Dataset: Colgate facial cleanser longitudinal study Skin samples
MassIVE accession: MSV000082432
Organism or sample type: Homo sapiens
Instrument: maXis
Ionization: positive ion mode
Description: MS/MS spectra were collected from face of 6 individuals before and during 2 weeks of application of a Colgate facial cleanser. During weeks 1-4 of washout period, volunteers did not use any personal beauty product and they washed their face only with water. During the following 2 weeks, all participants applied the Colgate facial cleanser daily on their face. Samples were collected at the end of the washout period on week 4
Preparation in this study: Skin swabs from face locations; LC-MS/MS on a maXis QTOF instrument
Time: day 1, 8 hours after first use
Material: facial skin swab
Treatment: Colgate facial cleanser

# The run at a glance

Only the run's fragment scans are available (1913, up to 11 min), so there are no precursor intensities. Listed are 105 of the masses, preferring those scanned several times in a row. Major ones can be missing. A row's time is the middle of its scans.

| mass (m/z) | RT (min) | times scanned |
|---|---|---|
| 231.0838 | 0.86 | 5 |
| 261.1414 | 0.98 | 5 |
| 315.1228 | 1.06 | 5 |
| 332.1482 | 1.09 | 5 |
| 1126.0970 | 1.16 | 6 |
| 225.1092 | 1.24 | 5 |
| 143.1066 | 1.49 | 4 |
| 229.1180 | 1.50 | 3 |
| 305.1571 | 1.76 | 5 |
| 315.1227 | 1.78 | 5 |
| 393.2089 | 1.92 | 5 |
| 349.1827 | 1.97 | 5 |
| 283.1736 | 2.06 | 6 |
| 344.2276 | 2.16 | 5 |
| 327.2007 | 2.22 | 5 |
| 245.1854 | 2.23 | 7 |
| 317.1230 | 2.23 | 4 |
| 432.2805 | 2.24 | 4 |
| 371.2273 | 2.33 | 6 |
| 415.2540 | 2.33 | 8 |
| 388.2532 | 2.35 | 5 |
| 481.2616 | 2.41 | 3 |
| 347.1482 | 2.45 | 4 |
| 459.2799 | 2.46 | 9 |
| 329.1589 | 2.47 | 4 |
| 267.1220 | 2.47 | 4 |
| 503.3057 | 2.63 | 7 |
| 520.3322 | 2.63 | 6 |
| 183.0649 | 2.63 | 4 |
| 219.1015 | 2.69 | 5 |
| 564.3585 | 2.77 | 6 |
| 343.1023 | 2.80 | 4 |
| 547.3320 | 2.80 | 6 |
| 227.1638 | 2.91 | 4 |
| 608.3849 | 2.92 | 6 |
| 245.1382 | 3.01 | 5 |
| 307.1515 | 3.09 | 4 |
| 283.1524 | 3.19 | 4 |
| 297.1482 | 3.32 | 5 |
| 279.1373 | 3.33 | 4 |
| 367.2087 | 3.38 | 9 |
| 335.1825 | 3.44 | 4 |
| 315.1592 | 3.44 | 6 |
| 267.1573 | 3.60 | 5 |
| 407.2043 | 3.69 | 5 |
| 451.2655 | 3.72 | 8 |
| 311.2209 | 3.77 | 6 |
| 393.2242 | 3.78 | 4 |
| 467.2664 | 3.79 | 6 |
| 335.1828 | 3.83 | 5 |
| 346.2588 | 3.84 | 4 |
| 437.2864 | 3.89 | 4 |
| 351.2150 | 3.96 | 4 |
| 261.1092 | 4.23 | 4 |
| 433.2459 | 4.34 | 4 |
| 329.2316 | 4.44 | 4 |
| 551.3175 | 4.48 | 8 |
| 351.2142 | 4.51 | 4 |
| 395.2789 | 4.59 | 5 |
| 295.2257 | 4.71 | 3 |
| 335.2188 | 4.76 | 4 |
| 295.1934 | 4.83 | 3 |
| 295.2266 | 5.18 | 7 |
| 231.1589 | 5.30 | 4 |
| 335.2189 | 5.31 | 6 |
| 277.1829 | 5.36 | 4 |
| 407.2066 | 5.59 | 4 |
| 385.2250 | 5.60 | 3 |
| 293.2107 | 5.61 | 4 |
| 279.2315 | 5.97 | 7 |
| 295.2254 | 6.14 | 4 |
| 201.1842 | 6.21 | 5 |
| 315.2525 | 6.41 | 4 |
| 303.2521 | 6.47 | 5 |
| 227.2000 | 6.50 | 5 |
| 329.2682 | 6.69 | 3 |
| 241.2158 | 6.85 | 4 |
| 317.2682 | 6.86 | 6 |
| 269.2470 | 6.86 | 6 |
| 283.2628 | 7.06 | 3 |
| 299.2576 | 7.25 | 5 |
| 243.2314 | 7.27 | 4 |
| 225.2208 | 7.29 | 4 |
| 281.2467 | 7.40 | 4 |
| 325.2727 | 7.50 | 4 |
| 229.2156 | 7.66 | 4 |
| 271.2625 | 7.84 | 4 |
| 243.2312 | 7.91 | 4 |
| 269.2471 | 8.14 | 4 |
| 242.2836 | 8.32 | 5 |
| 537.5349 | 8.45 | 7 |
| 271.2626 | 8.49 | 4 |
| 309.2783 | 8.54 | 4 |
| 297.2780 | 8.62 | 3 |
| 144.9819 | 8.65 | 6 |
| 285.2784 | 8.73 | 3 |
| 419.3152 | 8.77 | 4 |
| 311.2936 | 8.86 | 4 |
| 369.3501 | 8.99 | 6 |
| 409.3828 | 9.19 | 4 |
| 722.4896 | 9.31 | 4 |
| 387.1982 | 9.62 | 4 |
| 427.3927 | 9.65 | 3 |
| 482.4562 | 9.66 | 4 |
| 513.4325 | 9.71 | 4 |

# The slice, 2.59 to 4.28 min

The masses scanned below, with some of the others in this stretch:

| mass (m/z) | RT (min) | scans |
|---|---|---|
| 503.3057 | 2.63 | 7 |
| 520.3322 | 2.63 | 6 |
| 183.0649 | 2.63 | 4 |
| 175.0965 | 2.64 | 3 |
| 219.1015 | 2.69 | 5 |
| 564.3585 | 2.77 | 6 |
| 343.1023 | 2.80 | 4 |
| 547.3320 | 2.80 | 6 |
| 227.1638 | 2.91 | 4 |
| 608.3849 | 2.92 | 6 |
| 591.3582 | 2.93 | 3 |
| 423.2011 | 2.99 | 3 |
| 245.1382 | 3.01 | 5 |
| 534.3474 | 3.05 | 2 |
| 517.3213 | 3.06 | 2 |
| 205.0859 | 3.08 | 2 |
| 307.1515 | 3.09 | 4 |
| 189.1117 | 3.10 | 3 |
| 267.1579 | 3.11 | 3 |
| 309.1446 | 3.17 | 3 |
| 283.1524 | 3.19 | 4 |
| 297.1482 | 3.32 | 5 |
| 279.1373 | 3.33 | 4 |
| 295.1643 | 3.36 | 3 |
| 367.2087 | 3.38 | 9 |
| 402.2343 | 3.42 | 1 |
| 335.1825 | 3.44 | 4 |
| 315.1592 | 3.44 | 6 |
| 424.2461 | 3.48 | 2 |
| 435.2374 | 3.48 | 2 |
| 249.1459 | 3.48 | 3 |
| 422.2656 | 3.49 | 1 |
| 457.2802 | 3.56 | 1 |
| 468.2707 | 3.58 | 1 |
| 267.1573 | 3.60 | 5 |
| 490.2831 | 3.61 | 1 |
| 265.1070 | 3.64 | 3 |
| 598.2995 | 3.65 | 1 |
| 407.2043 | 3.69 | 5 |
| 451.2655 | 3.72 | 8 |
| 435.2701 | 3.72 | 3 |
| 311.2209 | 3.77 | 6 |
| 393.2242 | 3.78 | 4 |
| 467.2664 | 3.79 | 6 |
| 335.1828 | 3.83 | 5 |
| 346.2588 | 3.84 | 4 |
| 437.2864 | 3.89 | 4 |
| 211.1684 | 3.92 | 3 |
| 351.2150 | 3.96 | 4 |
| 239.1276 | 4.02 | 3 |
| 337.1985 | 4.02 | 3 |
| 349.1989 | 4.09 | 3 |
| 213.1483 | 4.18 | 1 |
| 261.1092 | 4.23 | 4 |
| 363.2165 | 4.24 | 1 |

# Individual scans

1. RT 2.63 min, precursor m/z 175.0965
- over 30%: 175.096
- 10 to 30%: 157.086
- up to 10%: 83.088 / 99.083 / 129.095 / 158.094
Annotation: Likely formula C8H14O4 ([M+H]+, ion C8H15O4+). (p = 0.93).
Annotated peaks:
175.096: precursor
157.086: C8H13O3+ loss of H2O
Candidates for C8H14O4 [M+H]+, with the chance of each:
Suberic acid, O=C(O)CCCCCCC(=O)O (0.14)
dioxan-3-yl 2-methylpropanoate, CC(C)C(=O)OC1CCCOO1 (0.04)
other (0.82)

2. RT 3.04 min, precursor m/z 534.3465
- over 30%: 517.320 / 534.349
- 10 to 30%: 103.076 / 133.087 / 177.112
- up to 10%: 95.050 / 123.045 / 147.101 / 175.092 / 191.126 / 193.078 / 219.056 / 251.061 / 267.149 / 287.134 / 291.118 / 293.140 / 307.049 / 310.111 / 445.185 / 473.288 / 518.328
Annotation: Likely formula C23H48O12 ([M+NH4]+, ion C23H52NO12+). (p = 0.75).
Annotated peaks:
534.349: precursor
517.320: C23H49O12+ loss of NH3
287.134: C10H23O9+
191.126: C9H19O4+
177.112: C8H17O4+
147.101: C7H15O3+
133.087: C6H13O3+
123.045: C7H7O2+
103.076: C5H11O2+
95.050: C6H7O+
Candidates for C23H48O12 [M+NH4]+, with the chance of each:
COCCOCCOCCOCCOCCOCCOCCOCCOCCOCCOCCO (0.38)
OCCOCCOCCOCCCOCCOCCOCCOCCOCCOCCOCCO (in silico) (0.04)
other (0.58)

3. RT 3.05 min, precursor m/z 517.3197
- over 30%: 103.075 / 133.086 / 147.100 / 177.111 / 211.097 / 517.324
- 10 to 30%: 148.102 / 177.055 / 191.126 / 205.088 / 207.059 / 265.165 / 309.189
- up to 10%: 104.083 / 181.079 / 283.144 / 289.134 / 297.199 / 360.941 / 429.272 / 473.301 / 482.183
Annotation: Elutes with scan 2, and together they fit one molecule, C23H48O12, as [M+NH4]+ there and [M+H]+ here. The ion is then C23H49O12+.
Annotated peaks:
517.324: precursor
309.189: C14H29O7+
265.165: C12H25O6+
211.097: C11H15O4+
191.126: C9H19O4+
177.111: C8H17O4+
177.055: C10H9O3+
133.086: C6H13O3+
103.075: C5H11O2+
Candidates for C23H48O12 [M+H]+, with the chance of each:
COCCOCCOCCOCCOCCOCCOCCOCCOCCOCCOCCO (0.38)
OCCCOCCOCCOCCOCCOCCOCCOCCOCCOCCOCCO (0.05)
other (0.57)

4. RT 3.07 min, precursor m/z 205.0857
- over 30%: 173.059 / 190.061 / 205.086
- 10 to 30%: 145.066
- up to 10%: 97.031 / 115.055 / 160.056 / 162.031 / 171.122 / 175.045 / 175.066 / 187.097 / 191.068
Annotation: Composition C12H13O3+; not identified further. (p = 1.00).
Annotated peaks:
205.086: precursor
191.068: C11H11O3+ loss of CH2
173.059: C11H9O2+ loss of CH4O

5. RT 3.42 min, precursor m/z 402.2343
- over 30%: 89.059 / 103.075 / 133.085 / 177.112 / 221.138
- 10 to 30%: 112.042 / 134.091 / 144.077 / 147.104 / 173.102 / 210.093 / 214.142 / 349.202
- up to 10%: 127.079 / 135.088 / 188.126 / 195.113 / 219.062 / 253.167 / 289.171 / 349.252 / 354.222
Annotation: By mass alone: 173.102 C6H13N4O2+, 89.059 C4H9O2+. Often a marker: 89.059 (polyethylene glycol unit); isomers are possible.

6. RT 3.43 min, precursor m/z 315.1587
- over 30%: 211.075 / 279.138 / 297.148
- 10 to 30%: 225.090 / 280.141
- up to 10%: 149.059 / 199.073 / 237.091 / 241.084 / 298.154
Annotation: Composition C19H23O4+; not identified further. (p = 1.00).
Annotated peaks:
297.148: C19H21O3+ loss of H2O
279.138: C19H19O2+ loss of 2 H2O
241.084: C15H13O3+ loss of C4H10O
237.091: C16H13O2+
225.090: C15H13O2+ loss of C4H10O2
211.075: C14H11O2+
149.059: C9H9O2+

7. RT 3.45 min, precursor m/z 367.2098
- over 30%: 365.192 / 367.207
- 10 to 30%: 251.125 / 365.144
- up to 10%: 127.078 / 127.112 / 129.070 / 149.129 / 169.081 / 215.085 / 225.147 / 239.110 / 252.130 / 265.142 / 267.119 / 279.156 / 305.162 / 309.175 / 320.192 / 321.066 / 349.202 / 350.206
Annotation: Best ion formula, uncertain: C18H32NaO6+. A better scan would help confirm this.

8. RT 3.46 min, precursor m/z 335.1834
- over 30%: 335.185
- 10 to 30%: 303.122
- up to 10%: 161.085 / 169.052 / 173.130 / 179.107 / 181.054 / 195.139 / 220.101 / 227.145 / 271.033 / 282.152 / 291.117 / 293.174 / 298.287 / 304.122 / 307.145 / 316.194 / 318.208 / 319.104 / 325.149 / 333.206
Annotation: Best ion formula, uncertain: C19H27O5+. A better scan would help confirm this.

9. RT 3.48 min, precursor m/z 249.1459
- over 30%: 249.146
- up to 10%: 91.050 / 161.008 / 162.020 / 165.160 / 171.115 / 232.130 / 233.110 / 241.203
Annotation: Best ion formula, uncertain: C13H22NaO3+.

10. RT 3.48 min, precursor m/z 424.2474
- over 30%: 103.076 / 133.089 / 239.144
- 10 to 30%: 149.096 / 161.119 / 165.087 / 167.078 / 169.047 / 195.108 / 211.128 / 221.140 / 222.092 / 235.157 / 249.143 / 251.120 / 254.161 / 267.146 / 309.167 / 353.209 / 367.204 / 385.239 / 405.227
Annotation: By mass alone: 149.096 C10H13O+, 103.076 C5H11O2+.

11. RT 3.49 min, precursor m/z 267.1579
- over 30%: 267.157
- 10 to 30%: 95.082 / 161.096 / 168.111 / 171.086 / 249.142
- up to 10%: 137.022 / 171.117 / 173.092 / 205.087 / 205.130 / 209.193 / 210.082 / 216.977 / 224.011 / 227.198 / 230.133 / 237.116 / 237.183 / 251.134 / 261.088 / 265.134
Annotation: Best ion formula, uncertain: C15H23O4+.

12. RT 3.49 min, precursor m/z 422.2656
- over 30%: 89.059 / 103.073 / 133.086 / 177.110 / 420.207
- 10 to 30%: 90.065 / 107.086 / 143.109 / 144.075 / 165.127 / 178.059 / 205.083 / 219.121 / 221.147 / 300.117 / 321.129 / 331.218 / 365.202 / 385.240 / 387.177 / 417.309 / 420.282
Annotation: By mass alone: 107.086 C8H11+, 89.059 C4H9O2+. Often a marker: 89.059 (polyethylene glycol unit); isomers are possible. Candidate ion formulas, none certain: C22H36N3O5+ 0.09.

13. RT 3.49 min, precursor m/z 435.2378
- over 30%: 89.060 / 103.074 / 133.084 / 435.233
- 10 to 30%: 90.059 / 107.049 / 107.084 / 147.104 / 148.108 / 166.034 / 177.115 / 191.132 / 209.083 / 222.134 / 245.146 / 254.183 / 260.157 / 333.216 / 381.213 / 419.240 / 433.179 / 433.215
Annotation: By mass alone: 89.060 C4H9O2+. Often a marker: 89.060 (polyethylene glycol unit); isomers are possible.

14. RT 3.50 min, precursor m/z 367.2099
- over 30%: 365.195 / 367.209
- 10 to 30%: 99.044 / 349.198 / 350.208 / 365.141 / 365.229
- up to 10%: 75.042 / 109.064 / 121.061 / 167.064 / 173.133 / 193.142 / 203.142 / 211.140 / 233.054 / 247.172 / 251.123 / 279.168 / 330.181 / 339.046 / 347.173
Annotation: Best ion formula, uncertain: C18H32NaO6+. A better scan would help confirm this.

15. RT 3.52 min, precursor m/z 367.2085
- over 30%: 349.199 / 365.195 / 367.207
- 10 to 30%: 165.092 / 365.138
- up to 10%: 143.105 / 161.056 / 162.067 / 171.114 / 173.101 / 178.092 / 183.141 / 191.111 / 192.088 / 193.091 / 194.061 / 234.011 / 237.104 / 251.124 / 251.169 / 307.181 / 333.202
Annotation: Best ion formula, uncertain: C20H31O6+. A better scan would help confirm this.

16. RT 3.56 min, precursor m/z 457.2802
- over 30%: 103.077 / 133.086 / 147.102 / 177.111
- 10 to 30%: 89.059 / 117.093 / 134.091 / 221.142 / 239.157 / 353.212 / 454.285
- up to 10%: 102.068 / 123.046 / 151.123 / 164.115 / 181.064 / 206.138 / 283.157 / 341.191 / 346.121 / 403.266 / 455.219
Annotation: By mass alone: 151.123 C9H15N2+, 89.059 C4H9O2+. Often a marker: 89.059 (polyethylene glycol unit); isomers are possible.

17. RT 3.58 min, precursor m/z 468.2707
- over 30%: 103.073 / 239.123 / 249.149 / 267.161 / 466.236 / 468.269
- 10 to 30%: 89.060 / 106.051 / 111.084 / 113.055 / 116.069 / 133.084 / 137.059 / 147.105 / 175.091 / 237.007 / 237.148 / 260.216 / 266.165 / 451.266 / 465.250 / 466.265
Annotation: By mass alone: 116.069 C5H10NO2+, 89.060 C4H9O2+. Often a marker: 89.060 (polyethylene glycol unit); isomers are possible.

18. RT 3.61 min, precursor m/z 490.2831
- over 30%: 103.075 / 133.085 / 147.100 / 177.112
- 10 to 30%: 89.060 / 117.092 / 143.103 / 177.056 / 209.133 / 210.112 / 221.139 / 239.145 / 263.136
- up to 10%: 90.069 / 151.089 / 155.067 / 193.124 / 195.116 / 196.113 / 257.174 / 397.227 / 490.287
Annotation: By mass alone: 117.092 C6H13O2+, 89.060 C4H9O2+. Candidate ion formulas, none certain: C24H44NO7S+ 0.26.

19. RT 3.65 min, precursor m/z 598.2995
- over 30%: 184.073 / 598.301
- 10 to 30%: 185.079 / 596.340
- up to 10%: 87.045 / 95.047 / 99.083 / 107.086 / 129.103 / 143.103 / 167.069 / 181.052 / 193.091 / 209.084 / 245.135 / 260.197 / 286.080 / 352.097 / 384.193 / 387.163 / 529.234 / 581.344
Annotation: By mass alone: 129.103 C6H13N2O+, 107.086 C8H11+, 87.045 C4H7O2+.

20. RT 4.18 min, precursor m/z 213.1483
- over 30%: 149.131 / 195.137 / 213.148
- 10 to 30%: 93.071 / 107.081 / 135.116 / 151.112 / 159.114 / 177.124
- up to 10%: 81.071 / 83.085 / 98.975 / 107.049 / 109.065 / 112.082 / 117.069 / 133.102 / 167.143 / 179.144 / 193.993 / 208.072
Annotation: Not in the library, but it fragments like Loliolide (CC1(C)CC(O)CC2(C)OC(=O)C=C12) offset by +16.0313 = +CH4. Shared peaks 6, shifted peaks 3. Ion C12H21O3+, neutral C12H20O3. The link is tentative.
Annotated peaks:
213.148: precursor
195.137: C12H19O2+ loss of H2O
167.143: C11H19O+ loss of CH2O2
151.112: C10H15O+ loss of C2H6O2
149.131: C11H17+ loss of CH2O2 + H2O
135.116: C10H15+ loss of C2H6O3
109.065: C7H9O+
93.071: C7H9+
81.071: C6H9+

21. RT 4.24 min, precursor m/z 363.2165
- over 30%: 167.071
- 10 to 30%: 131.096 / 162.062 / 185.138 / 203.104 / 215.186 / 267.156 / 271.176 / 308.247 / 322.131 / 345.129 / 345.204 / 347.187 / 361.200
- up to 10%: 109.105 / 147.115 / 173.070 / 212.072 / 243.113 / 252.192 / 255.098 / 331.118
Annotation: Composition C21H31O5+; not identified further. (p = 0.95).
Annotated peaks:
347.187: C20H27O5+ loss of CH4
345.204: C21H29O4+ loss of H2O
203.104: C13H15O2+
167.071: C9H11O3+

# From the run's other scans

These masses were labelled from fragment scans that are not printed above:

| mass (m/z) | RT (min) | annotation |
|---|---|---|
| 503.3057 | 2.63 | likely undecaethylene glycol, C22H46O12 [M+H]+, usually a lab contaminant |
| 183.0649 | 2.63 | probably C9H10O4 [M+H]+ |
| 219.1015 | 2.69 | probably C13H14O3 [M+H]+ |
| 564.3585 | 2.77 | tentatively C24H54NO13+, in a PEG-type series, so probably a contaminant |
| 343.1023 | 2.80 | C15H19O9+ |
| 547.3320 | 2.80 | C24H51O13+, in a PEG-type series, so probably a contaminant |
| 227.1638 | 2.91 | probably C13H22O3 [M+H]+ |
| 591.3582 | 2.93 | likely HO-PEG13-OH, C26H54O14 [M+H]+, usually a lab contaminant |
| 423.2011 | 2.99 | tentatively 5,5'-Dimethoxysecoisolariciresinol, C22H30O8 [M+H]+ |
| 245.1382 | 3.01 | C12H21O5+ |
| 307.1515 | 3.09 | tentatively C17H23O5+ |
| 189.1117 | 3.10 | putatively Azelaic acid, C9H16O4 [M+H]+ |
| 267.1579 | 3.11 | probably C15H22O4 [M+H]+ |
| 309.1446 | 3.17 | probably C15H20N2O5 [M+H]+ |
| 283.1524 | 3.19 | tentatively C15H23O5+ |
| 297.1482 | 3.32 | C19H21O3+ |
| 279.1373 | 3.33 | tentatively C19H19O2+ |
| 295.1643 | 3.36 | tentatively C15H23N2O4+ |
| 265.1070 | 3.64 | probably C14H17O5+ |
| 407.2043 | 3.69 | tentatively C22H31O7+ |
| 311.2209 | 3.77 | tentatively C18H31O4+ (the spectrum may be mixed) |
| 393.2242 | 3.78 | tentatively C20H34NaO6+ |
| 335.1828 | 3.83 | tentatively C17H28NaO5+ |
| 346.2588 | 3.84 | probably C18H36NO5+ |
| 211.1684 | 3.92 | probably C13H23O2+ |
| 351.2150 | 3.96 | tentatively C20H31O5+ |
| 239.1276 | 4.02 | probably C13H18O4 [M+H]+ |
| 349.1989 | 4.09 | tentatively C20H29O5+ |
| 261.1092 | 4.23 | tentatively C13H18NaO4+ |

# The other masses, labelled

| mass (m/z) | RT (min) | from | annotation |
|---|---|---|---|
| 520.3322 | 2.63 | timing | probably [M+NH4]+ of the molecule that gives 503.3057 (likely undecaethylene glycol), usually a lab contaminant |
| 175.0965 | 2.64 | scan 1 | probably C8H14O4 [M+H]+ |
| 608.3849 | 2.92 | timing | probably [M+NH4]+ of the molecule that gives 591.3582 (likely HO-PEG13-OH), usually a lab contaminant |
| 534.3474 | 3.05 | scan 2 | probably C23H48O12 [M+NH4]+ |
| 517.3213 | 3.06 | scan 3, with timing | probably [M+H]+ of the molecule that gives 534.3474 (C23H48O12) |
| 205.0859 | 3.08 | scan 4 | C12H13O3+ |
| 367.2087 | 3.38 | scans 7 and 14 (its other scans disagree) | tentatively C18H32NaO6+ |
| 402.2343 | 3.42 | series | probably an ethoxylated polymer, in a series with steps of C2H4O |
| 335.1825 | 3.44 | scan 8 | tentatively C19H27O5+ |
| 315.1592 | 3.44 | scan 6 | C19H23O4+ |
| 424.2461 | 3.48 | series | probably an ethoxylated polymer, in a series with steps of C2H4O |
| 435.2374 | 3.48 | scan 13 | unlabelled |
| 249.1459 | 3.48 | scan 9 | tentatively C13H22NaO3+ |
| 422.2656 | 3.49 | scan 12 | unlabelled |
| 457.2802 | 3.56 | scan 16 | unlabelled |
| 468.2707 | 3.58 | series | probably an ethoxylated polymer, in a series with steps of C2H4O |
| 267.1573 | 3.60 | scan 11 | tentatively C15H23O4+ |
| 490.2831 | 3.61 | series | probably an ethoxylated polymer, in a series with steps of C2H4O |
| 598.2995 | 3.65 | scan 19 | unlabelled |
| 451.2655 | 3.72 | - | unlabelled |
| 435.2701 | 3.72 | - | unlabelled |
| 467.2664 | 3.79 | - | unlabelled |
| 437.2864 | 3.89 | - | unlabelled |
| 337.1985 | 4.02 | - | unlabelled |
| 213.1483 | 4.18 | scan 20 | C12H21O3+ |
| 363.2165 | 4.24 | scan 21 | C21H31O5+ |

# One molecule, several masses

- At 2.63 min, 2 masses probably come from one molecule, likely undecaethylene glycol (C22H46O12), usually a lab contaminant: 503.3057 [M+H]+ and 520.3322 [M+NH4]+.
- At 2.93 min, 2 masses probably come from one molecule, likely HO-PEG13-OH (C26H54O14), usually a lab contaminant: 591.3582 [M+H]+ and 608.3849 [M+NH4]+.
- At 3.05 min, 2 masses probably come from one molecule, C23H48O12: 534.3474 [M+NH4]+ and 517.3213 [M+H]+.